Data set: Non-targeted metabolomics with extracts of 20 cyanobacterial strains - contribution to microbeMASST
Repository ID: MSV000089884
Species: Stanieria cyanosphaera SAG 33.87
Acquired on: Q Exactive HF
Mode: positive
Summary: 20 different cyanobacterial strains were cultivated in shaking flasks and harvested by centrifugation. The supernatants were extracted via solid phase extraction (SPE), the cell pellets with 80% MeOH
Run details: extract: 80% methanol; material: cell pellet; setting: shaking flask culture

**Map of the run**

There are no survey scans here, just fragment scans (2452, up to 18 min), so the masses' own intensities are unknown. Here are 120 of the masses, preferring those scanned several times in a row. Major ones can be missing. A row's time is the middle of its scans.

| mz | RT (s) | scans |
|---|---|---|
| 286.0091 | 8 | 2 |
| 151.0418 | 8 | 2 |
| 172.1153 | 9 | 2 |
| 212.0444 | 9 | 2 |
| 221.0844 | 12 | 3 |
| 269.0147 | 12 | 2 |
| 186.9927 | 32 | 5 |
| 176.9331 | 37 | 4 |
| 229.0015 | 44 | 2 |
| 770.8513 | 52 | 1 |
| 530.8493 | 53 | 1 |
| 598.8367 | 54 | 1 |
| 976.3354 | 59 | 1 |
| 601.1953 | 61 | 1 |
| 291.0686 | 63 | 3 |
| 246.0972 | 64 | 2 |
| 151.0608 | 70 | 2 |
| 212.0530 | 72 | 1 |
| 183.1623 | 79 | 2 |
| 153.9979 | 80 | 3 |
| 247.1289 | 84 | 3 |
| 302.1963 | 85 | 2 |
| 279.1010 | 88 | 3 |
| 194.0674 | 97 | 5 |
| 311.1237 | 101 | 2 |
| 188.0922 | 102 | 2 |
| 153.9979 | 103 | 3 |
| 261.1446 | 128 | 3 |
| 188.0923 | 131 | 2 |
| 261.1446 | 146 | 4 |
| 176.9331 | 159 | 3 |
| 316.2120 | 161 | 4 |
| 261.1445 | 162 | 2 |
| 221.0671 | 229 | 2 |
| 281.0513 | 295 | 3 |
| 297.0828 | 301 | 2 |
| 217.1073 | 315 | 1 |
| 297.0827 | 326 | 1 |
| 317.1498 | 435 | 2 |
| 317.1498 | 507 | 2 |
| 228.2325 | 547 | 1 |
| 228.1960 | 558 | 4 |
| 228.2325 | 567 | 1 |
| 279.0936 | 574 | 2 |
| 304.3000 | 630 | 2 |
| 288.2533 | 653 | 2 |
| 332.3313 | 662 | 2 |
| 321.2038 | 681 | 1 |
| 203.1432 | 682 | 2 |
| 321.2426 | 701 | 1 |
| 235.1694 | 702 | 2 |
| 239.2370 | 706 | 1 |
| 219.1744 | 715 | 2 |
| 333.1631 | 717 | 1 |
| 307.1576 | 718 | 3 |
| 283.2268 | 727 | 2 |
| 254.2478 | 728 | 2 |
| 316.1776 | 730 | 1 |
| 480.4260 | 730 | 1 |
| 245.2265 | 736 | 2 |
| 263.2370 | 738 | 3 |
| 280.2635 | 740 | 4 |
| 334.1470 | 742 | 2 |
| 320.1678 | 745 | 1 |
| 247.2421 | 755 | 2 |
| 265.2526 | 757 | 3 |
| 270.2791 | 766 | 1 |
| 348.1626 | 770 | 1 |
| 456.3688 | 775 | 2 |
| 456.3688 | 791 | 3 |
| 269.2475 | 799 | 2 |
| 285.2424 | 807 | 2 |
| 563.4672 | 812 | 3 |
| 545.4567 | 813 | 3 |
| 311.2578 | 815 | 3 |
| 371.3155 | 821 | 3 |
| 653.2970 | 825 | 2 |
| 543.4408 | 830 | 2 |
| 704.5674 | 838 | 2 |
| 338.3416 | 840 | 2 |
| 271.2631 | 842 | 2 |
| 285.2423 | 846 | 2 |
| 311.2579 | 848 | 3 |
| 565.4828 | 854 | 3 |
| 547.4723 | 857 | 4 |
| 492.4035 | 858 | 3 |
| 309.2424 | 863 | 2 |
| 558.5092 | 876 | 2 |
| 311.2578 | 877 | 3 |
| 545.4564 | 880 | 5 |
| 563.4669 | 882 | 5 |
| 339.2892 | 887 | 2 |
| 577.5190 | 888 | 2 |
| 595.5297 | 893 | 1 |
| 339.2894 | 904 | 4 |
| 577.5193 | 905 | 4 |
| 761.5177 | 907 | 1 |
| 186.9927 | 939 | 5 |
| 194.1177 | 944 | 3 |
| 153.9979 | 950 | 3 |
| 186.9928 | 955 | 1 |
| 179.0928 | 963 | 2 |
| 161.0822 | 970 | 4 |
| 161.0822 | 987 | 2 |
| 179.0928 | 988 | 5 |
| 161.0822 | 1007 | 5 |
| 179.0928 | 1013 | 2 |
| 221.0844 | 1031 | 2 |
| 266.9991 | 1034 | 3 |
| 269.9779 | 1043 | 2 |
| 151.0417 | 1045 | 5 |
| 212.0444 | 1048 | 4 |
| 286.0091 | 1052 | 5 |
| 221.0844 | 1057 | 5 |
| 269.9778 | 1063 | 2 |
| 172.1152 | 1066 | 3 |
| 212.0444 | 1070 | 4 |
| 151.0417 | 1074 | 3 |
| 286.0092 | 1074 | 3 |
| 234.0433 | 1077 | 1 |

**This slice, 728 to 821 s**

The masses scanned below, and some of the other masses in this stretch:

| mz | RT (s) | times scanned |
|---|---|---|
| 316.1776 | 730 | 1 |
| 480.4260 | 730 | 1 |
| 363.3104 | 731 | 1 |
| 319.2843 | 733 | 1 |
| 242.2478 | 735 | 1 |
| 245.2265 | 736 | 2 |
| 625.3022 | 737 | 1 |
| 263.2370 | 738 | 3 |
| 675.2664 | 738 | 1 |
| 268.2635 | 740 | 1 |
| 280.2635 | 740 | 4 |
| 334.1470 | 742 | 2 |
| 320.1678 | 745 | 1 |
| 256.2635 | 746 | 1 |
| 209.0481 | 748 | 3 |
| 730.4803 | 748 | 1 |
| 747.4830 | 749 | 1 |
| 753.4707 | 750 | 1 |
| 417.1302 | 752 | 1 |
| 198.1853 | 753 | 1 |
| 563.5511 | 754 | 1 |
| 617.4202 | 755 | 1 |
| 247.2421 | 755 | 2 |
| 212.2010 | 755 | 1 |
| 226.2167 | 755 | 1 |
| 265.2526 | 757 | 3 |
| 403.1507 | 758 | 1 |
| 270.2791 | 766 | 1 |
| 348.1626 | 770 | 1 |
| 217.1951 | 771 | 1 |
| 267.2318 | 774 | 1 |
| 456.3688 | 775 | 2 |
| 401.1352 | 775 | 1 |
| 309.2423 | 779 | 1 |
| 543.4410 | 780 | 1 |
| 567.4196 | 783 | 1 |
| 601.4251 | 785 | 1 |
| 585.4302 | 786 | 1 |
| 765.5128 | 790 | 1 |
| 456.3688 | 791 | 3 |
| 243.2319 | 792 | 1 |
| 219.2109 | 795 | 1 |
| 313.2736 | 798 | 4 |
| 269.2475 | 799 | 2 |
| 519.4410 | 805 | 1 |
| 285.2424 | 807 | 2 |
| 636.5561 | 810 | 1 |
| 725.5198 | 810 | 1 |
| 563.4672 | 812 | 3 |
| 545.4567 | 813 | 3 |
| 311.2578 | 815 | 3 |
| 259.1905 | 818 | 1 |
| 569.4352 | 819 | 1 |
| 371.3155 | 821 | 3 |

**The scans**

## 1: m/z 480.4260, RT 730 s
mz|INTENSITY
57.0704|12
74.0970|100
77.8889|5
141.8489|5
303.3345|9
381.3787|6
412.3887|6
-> Best ion formula, uncertain: C26H58NO6+. Class: Organooxygen compounds.
Assigned peaks: 57.0704: C4H9+

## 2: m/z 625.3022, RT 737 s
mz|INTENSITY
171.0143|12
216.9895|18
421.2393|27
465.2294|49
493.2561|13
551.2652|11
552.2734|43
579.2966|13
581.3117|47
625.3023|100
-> C36H41N4O6+; most likely C36H40N4O6 as [M+H]+. No structure assigned. Class: Tetrapyrroles and derivatives.
Assigned peaks: 552.2734: C33H36N4O4+•; 579.2966: C35H39N4O4+; 625.3023: precursor
Chance of each structure for C36H40N4O6 [M+H]+: 0.22 C=Cc1c(C)c2cc3nc(c(CC(=O)OC)c4nc(cc5[nH]c(cc1[nH]2)c(C)c5CC)C(C)=C4C(=O)O)C(CCC(=O)OC)C3C; 0.78 not listed

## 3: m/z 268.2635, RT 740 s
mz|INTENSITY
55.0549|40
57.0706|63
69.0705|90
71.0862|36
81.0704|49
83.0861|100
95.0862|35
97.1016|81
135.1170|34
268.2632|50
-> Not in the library, but it fragments like FA 18:1 amide offset by -14.0157 = -CH2. 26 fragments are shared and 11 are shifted. Likely C17H33NO, observed as [M+H]+. Most simply one CH2 fewer (demethylated form or lower homolog), position undetermined.
Assigned peaks: 55.0549: C4H7+; 57.0706: C4H9+; 69.0705: C5H9+; 71.0862: C5H11+; 81.0704: C6H9+; 83.0861: C6H11+; 95.0862: C7H11+; 97.1016: C7H13+; 135.1170: C10H15+; 268.2632: precursor

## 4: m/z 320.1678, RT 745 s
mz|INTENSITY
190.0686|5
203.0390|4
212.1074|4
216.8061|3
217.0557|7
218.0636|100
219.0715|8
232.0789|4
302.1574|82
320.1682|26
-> C18H26NO2S+ fits the precursor's mass; [M+H]+ of C18H25NO2S. Structure not assigned.
Assigned peaks: 190.0686: C11H12NS+; 212.1074: C14H14NO+; 218.0636: C12H12NOS+; 302.1574: C18H24NOS+; 320.1682: precursor

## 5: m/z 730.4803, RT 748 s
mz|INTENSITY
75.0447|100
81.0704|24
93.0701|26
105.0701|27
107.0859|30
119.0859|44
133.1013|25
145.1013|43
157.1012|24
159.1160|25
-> Low-mass fragments fit 157.1012 C12H13+, 145.1013 C11H13+, 133.1013 C10H13+, 119.0859 C9H11+, 107.0859 C8H11+, 105.0701 C8H9+, 93.0701 C7H9+, 81.0704 C6H9+, 75.0447 C3H7O2+.

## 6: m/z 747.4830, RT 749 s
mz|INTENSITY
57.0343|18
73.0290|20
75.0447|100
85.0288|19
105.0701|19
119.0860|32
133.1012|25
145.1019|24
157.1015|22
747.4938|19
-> Best ion formula, uncertain: C46H67O8+.
Assigned peaks: 57.0343: C3H5O+; 73.0290: C3H5O2+; 75.0447: C3H7O2+; 85.0288: C4H5O2+; 105.0701: C8H9+; 119.0860: C9H11+; 133.1012: C10H13+; 145.1019: C11H13+; 157.1015: C12H13+; 747.4938: precursor

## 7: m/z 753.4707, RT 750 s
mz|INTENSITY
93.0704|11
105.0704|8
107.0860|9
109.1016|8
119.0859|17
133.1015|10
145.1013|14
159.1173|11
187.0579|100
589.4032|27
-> C46H66NaO7+; most likely C46H66O7 as [M+Na]+. No structure assigned. Class: Prenol lipids.
Assigned peaks: 93.0704: C7H9+; 105.0704: C8H9+; 107.0860: C8H11+; 109.1016: C8H13+; 119.0859: C9H11+; 133.1015: C10H13+; 145.1013: C11H13+; 159.1173: C12H15+; 187.0579: C6H12NaO5+; 589.4032: C40H54NaO2+
Chance of each structure for C46H66O7 [M+Na]+: 0.16 Myxoxanthophyll, CC(C=CC=C(C)C=CC=C(C)C=CC(OC1OC(C)C(O)C(O)C1O)C(C)(C)O)=CC=CC=C(C)C=CC=C(C)C=CC1=C(C)CC(O)CC1(C)C; 0.84 not listed

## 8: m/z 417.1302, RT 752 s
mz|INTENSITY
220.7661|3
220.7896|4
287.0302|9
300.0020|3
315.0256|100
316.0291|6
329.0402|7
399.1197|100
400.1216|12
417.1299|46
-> Mass differences fit H2O to 399.1197. Formula candidates: C20H21N2O8+ 0.53. If right, neutral C20H20N2O8, [M+H]+. If C20H21N2O8+: assigned ions: 399.1197 C20H19N2O7+, 287.0302 C13H7N2O6+.

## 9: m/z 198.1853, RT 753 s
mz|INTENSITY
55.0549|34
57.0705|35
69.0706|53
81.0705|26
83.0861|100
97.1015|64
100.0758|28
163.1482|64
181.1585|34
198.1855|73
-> Composition C12H24NO+; not identified further. Class: Fatty Acyls.
Assigned peaks: 55.0549: C4H7+; 57.0705: C4H9+; 69.0706: C5H9+; 81.0705: C6H9+; 83.0861: C6H11+; 97.1015: C7H13+; 100.0758: C5H10NO+; 163.1482: C12H19+; 181.1585: C12H21O+; 198.1855: precursor
Chance of each structure for C12H25NO2 [M+H-H2O]+: 0.07 3-hydroxydodecanamide, CCCCCCCCCC(O)CC(N)=O; 0.03 CCCCCCC(O)CCCCC(N)=O (in silico); 0.90 not listed

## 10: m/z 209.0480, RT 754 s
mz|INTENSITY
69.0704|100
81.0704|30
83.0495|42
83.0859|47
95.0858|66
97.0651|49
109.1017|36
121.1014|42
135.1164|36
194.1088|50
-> Low-mass fragments fit 97.0651 C6H9O+, 83.0859 C6H11+, 83.0495 C5H7O+, 81.0704 C6H9+, 69.0704 C5H9+.

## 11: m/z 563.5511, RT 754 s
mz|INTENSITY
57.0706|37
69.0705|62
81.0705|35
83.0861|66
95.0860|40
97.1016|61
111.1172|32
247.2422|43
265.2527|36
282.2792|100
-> Composition C36H71N2O2+; not identified further. Class: Fatty Acyls.
Assigned peaks: 57.0706: C4H9+; 69.0705: C5H9+; 81.0705: C6H9+; 83.0861: C6H11+; 95.0860: C7H11+; 97.1016: C7H13+; 111.1172: C8H15+; 247.2422: C18H31+; 265.2527: C18H33O+; 282.2792: C18H36NO+

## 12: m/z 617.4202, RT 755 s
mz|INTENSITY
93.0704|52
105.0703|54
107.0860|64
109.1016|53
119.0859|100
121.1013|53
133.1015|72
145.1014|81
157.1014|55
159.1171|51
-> Composition C40H57O5+; not identified further.
Assigned peaks: 93.0704: C7H9+; 105.0703: C8H9+; 107.0860: C8H11+; 109.1016: C8H13+; 119.0859: C9H11+; 121.1013: C9H13+; 133.1015: C10H13+; 145.1014: C11H13+; 157.1014: C12H13+; 159.1171: C12H15+

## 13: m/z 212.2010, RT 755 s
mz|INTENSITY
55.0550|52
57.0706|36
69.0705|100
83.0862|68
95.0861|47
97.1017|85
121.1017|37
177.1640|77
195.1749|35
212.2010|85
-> Composition C13H26NO+; not identified further.
Assigned peaks: 55.0550: C4H7+; 57.0706: C4H9+; 69.0705: C5H9+; 83.0862: C6H11+; 95.0861: C7H11+; 97.1017: C7H13+; 177.1640: C13H21+; 195.1749: C13H23O+; 212.2010: precursor

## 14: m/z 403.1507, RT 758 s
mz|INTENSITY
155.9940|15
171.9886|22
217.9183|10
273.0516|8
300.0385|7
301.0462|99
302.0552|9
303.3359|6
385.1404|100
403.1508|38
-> Mass differences fit H2O to 385.1404. Formula candidates: C20H23N2O7+ 0.60. If right, neutral C20H22N2O7, [M+H]+. If C20H23N2O7+: fragment formulas: 385.1404 C20H21N2O6+, 301.0462 C14H9N2O6+, 273.0516 C13H9N2O5+.

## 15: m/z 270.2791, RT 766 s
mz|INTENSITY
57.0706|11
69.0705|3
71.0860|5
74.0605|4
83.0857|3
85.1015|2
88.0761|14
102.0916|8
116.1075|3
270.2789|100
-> Tentatively Heptadecanamide, CCCCCCCCCCCCCCCCC(N)=O or a related isomer (C17H35NO, [M+H]+).
Assigned peaks: 57.0706: C4H9+; 69.0705: C5H9+; 71.0860: C5H11+; 74.0605: C3H8NO+; 83.0857: C6H11+; 85.1015: C6H13+; 88.0761: C4H10NO+; 102.0916: C5H12NO+; 116.1075: C6H14NO+; 270.2789: precursor

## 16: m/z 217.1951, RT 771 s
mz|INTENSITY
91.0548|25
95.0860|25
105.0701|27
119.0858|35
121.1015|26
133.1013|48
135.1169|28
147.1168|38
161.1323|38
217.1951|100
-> Composition C16H25+; not identified further. May be an in-source fragment.
Assigned peaks: 91.0548: C7H7+; 95.0860: C7H11+; 105.0701: C8H9+; 119.0858: C9H11+; 121.1015: C9H13+; 133.1013: C10H13+; 135.1169: C10H15+; 147.1168: C11H15+; 161.1323: C12H17+; 217.1951: precursor

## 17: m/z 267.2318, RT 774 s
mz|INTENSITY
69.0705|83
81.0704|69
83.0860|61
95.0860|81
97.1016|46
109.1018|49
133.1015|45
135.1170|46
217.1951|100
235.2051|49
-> Composition C17H31O2+; not identified further.
Assigned peaks: 69.0705: C5H9+; 81.0704: C6H9+; 83.0860: C6H11+; 95.0860: C7H11+; 97.1016: C7H13+; 109.1018: C8H13+; 133.1015: C10H13+; 135.1170: C10H15+; 217.1951: C16H25+

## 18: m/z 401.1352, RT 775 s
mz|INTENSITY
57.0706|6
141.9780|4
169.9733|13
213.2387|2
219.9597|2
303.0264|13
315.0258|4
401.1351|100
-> C21H25N2O2S2+; most likely C21H24N2O2S2 as [M+H]+. No structure assigned.
Assigned peaks: 57.0706: C4H9+; 141.9780: C5H4NS2+; 169.9733: C6H4NOS2+; 303.0264: C14H11N2O2S2+; 315.0258: C15H11N2O2S2+; 401.1351: precursor
Chance of each structure for C21H24N2O2S2 [M+H]+: 0.42 C=CCN1C(=O)C(=C2C(=O)N(CCCCCCC)c3ccccc32)SC1=S; 0.58 not listed

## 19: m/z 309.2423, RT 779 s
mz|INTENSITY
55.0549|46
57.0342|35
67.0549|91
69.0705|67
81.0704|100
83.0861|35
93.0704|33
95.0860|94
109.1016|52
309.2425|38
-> A weak lead: MG 16:2, C19H34O4, [M+H-H2O]+.
Assigned peaks: 55.0549: C4H7+; 57.0342: C3H5O+; 67.0549: C5H7+; 69.0705: C5H9+; 81.0704: C6H9+; 83.0861: C6H11+; 93.0704: C7H9+; 95.0860: C7H11+; 109.1016: C8H13+; 309.2425: precursor

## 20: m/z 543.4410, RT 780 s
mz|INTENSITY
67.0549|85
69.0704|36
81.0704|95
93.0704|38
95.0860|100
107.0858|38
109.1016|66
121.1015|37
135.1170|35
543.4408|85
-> Composition C35H59O4+; not identified further.
Assigned peaks: 67.0549: C5H7+; 69.0704: C5H9+; 81.0704: C6H9+; 93.0704: C7H9+; 95.0860: C7H11+; 107.0858: C8H11+; 109.1016: C8H13+; 121.1015: C9H13+; 135.1170: C10H15+; 543.4408: precursor

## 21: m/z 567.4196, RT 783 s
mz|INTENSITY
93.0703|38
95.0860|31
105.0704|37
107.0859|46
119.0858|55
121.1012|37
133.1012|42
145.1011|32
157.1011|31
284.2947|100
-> Composition C40H55O2+; not identified further. Class: Prenol lipids.
Assigned peaks: 93.0703: C7H9+; 95.0860: C7H11+; 105.0704: C8H9+; 107.0859: C8H11+; 119.0858: C9H11+; 121.1012: C9H13+; 133.1012: C10H13+; 145.1011: C11H13+; 157.1011: C12H13+

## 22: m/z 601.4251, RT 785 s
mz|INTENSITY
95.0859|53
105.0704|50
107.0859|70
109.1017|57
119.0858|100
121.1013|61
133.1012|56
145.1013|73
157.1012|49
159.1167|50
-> Composition C40H57O4+; not identified further.
Assigned peaks: 95.0859: C7H11+; 105.0704: C8H9+; 107.0859: C8H11+; 109.1017: C8H13+; 119.0858: C9H11+; 121.1013: C9H13+; 133.1012: C10H13+; 145.1013: C11H13+; 157.1012: C12H13+; 159.1167: C12H15+

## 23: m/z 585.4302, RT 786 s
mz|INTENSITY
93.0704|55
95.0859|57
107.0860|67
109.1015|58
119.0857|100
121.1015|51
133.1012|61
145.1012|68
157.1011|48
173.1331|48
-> C40H56O3, [M+H]+: Antheraxanthin or an isomer (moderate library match). CC(C=CC=C(C)C=CC1=C(C)CC(O)CC1(C)C)=CC=CC=C(C)C=CC=C(C)C=CC12OC1(C)CC(O)CC2(C)C.
Assigned peaks: 93.0704: C7H9+; 95.0859: C7H11+; 107.0860: C8H11+; 109.1015: C8H13+; 119.0857: C9H11+; 121.1015: C9H13+; 133.1012: C10H13+; 145.1012: C11H13+; 157.1011: C12H13+; 173.1331: C13H17+

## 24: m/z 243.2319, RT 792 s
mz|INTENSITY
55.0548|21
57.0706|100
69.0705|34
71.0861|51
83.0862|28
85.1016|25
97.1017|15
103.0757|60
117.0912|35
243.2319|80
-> C15H31O2+; most likely C15H30O2 as [M+H]+. No structure assigned. Class: Fatty Acyls.
Assigned peaks: 55.0548: C4H7+; 57.0706: C4H9+; 69.0705: C5H9+; 71.0861: C5H11+; 83.0862: C6H11+; 85.1016: C6H13+; 97.1017: C7H13+; 103.0757: C5H11O2+; 117.0912: C6H13O2+; 243.2319: precursor
Chance of each structure for C15H30O2 [M+H]+: 0.12 Pentadecanoic acid, CCCCCCCCCCCCCCC(=O)O; 0.04 Methyl tetradecanoate, CCCCCCCCCCCCCC(=O)OC; 0.84 not listed

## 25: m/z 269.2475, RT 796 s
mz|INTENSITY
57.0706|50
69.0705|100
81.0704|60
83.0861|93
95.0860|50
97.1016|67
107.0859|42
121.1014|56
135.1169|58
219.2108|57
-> Composition C17H33O2+; not identified further. Class: Fatty Acyls.
Assigned peaks: 57.0706: C4H9+; 69.0705: C5H9+; 81.0704: C6H9+; 83.0861: C6H11+; 95.0860: C7H11+; 97.1016: C7H13+; 107.0859: C8H11+; 121.1014: C9H13+; 135.1169: C10H15+; 219.2108: C16H27+
Chance of each structure for C17H34O3 [M+H-H2O]+: 0.07 methyl 7-hydroxyhexadecanoate, CCCCCCCCCC(O)CCCCCC(=O)OC; 0.07 methyl 10-hydroxyhexadecanoate, CCCCCCC(O)CCCCCCCCC(=O)OC; 0.06 methyl 8-hydroxyhexadecanoate, CCCCCCCCC(O)CCCCCCC(=O)OC; 0.05 methyl 6-hydroxyhexadecanoate, CCCCCCCCCCC(O)CCCCC(=O)OC; 0.03 methyl 9-hydroxyhexadecanoate, CCCCCCCC(O)CCCCCCCC(=O)OC; 0.72 not listed

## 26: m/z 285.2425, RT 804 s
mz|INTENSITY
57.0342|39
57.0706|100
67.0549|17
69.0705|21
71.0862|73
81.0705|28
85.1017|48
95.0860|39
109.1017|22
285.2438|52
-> Composition C17H33O3+; not identified further. Class: Glycerolipids.
Assigned peaks: 57.0342: C3H5O+; 57.0706: C4H9+; 67.0549: C5H7+; 69.0705: C5H9+; 71.0862: C5H11+; 81.0705: C6H9+; 85.1017: C6H13+; 95.0860: C7H11+; 109.1017: C8H13+; 285.2438: precursor

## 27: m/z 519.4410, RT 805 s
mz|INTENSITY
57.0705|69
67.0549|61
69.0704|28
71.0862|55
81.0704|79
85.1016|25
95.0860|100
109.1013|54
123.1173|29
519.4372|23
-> Best ion formula, uncertain: C33H59O4+. Class: Glycerolipids.
Assigned peaks: 57.0705: C4H9+; 67.0549: C5H7+; 69.0704: C5H9+; 71.0862: C5H11+; 81.0704: C6H9+; 85.1016: C6H13+; 95.0860: C7H11+; 109.1013: C8H13+; 123.1173: C9H15+; 519.4372: precursor

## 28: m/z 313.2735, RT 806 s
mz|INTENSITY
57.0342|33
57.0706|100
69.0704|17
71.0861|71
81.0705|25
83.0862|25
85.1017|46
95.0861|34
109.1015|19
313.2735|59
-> Composition C19H37O3+; not identified further. Class: Glycerolipids.
Assigned peaks: 57.0342: C3H5O+; 57.0706: C4H9+; 69.0704: C5H9+; 71.0861: C5H11+; 81.0705: C6H9+; 83.0862: C6H11+; 85.1017: C6H13+; 95.0861: C7H11+; 109.1015: C8H13+; 313.2735: precursor

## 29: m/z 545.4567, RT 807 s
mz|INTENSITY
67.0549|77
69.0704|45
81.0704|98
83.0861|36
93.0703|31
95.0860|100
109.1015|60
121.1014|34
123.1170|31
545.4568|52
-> Best ion formula, uncertain: C35H61O4+.
Assigned peaks: 67.0549: C5H7+; 69.0704: C5H9+; 81.0704: C6H9+; 83.0861: C6H11+; 93.0703: C7H9+; 95.0860: C7H11+; 109.1015: C8H13+; 121.1014: C9H13+; 123.1170: C9H15+; 545.4568: precursor

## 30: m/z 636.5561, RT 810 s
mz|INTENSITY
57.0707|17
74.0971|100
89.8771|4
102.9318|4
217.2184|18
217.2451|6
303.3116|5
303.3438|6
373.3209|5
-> Best ion formula, uncertain: C39H74NO5+.
Assigned peaks: 57.0707: C4H9+; 74.0971: C4H12N+

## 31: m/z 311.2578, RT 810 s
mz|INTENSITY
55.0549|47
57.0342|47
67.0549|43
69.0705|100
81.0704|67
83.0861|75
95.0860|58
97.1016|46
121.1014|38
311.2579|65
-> Composition C19H35O3+; not identified further.
Assigned peaks: 55.0549: C4H7+; 57.0342: C3H5O+; 67.0549: C5H7+; 69.0705: C5H9+; 81.0704: C6H9+; 83.0861: C6H11+; 95.0860: C7H11+; 97.1016: C7H13+; 121.1014: C9H13+; 311.2579: precursor

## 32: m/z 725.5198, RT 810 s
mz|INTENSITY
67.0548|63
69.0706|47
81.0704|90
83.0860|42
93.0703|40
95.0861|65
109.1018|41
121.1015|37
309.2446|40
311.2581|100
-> Low-mass fragments fit 121.1015 C9H13+, 109.1018 C8H13+, 95.0861 C7H11+, 93.0703 C7H9+, 83.0860 C6H11+, 81.0704 C6H9+, 69.0706 C5H9+, 67.0548 C5H7+.

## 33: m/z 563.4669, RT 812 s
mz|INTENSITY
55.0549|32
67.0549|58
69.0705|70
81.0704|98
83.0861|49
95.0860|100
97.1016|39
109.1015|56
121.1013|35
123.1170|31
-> Best ion formula, uncertain: C35H63O5+.
Assigned peaks: 55.0549: C4H7+; 67.0549: C5H7+; 69.0705: C5H9+; 81.0704: C6H9+; 83.0861: C6H11+; 95.0860: C7H11+; 97.1016: C7H13+; 109.1015: C8H13+; 121.1013: C9H13+; 123.1170: C9H15+

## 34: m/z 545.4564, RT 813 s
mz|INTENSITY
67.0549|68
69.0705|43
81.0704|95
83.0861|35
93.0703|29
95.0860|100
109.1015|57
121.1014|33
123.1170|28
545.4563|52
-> Best ion formula, uncertain: C35H61O4+.
Assigned peaks: 67.0549: C5H7+; 69.0705: C5H9+; 81.0704: C6H9+; 83.0861: C6H11+; 93.0703: C7H9+; 95.0860: C7H11+; 109.1015: C8H13+; 121.1014: C9H13+; 123.1170: C9H15+; 545.4563: precursor

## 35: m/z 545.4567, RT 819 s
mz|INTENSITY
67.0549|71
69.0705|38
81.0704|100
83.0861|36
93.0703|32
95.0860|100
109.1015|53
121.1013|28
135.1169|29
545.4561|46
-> Best ion formula, uncertain: C35H61O4+.
Assigned peaks: 67.0549: C5H7+; 69.0705: C5H9+; 81.0704: C6H9+; 83.0861: C6H11+; 93.0703: C7H9+; 95.0860: C7H11+; 109.1015: C8H13+; 121.1013: C9H13+; 135.1169: C10H15+; 545.4561: precursor

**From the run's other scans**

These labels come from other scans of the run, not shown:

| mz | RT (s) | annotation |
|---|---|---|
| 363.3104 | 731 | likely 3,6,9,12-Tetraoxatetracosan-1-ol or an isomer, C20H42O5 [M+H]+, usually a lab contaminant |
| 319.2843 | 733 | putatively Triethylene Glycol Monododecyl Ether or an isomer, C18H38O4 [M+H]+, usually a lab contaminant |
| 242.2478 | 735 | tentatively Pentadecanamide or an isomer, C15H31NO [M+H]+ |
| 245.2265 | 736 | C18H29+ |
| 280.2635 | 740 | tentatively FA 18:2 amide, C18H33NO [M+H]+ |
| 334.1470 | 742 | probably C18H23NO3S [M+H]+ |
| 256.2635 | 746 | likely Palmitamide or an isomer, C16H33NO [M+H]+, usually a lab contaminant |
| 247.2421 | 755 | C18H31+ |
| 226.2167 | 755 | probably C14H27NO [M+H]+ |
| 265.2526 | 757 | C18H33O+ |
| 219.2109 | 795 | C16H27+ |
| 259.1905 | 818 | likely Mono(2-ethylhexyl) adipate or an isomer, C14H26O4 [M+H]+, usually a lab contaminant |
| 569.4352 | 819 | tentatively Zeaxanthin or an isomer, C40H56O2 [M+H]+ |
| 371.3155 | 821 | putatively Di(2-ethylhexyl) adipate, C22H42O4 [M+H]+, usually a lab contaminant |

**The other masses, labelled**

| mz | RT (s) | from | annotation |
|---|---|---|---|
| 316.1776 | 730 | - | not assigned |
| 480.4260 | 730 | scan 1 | tentatively C26H58NO6+ |
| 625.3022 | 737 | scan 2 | probably C36H40N4O6 [M+H]+ |
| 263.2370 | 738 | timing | probably [M+H-NH3]+ of the molecule that gives 280.2635 (tentatively FA 18:2 amide) |
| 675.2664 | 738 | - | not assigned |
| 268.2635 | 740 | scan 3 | probably C17H33NO [M+H]+ |
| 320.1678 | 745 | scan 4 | probably C18H25NO2S [M+H]+ |
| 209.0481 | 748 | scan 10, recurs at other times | not assigned (perhaps background, or a peak's tail) |
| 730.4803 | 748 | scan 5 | not assigned |
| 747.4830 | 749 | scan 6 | tentatively C46H67O8+ |
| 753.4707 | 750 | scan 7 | probably C46H66O7 [M+Na]+ |
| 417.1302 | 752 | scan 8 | not assigned |
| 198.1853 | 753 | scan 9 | C12H24NO+ |
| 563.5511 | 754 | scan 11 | C36H71N2O2+ |
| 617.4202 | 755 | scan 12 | C40H57O5+ |
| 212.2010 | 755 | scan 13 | C13H26NO+ |
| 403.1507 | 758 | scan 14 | not assigned |
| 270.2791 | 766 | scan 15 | tentatively Heptadecanamide or an isomer, C17H35NO [M+H]+, usually a lab contaminant |
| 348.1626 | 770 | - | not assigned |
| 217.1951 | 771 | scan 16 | C16H25+ |
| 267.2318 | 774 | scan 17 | C17H31O2+ |
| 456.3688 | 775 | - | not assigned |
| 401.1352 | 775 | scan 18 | probably C21H24N2O2S2 [M+H]+ |
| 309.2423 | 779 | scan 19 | tentatively MG 16:2, C19H34O4 [M+H-H2O]+ |
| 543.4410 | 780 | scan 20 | C35H59O4+ |
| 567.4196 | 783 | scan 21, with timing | probably [M+H-H2O]+ of the molecule that gives 585.4302 (tentatively Antheraxanthin or an isomer) |
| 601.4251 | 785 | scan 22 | C40H57O4+ |
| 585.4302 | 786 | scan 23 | tentatively Antheraxanthin or an isomer, C40H56O3 [M+H]+ |
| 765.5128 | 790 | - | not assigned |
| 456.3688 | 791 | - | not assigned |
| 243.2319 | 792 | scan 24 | probably C15H30O2 [M+H]+ |
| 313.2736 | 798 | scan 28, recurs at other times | C19H37O3+ (perhaps background, or a peak's tail) |
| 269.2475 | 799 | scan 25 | C17H33O2+ |
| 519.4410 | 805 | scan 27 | tentatively C33H59O4+ |
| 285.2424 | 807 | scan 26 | C17H33O3+ |
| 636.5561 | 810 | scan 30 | tentatively C39H74NO5+ |
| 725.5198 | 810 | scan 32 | not assigned |
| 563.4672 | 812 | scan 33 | tentatively C35H63O5+ |
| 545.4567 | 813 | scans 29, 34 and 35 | tentatively C35H61O4+ |
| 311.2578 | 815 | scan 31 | C19H35O3+ |

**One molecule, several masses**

- At 740 s, 2 masses probably come from one molecule, tentatively FA 18:2 amide (C18H33NO): 280.2635 [M+H]+ and 263.2370 [M+H-NH3]+.
- At 786 s, 2 masses probably come from one molecule, tentatively Antheraxanthin or an isomer (C40H56O3): 585.4302 [M+H]+ and 567.4196 [M+H-H2O]+.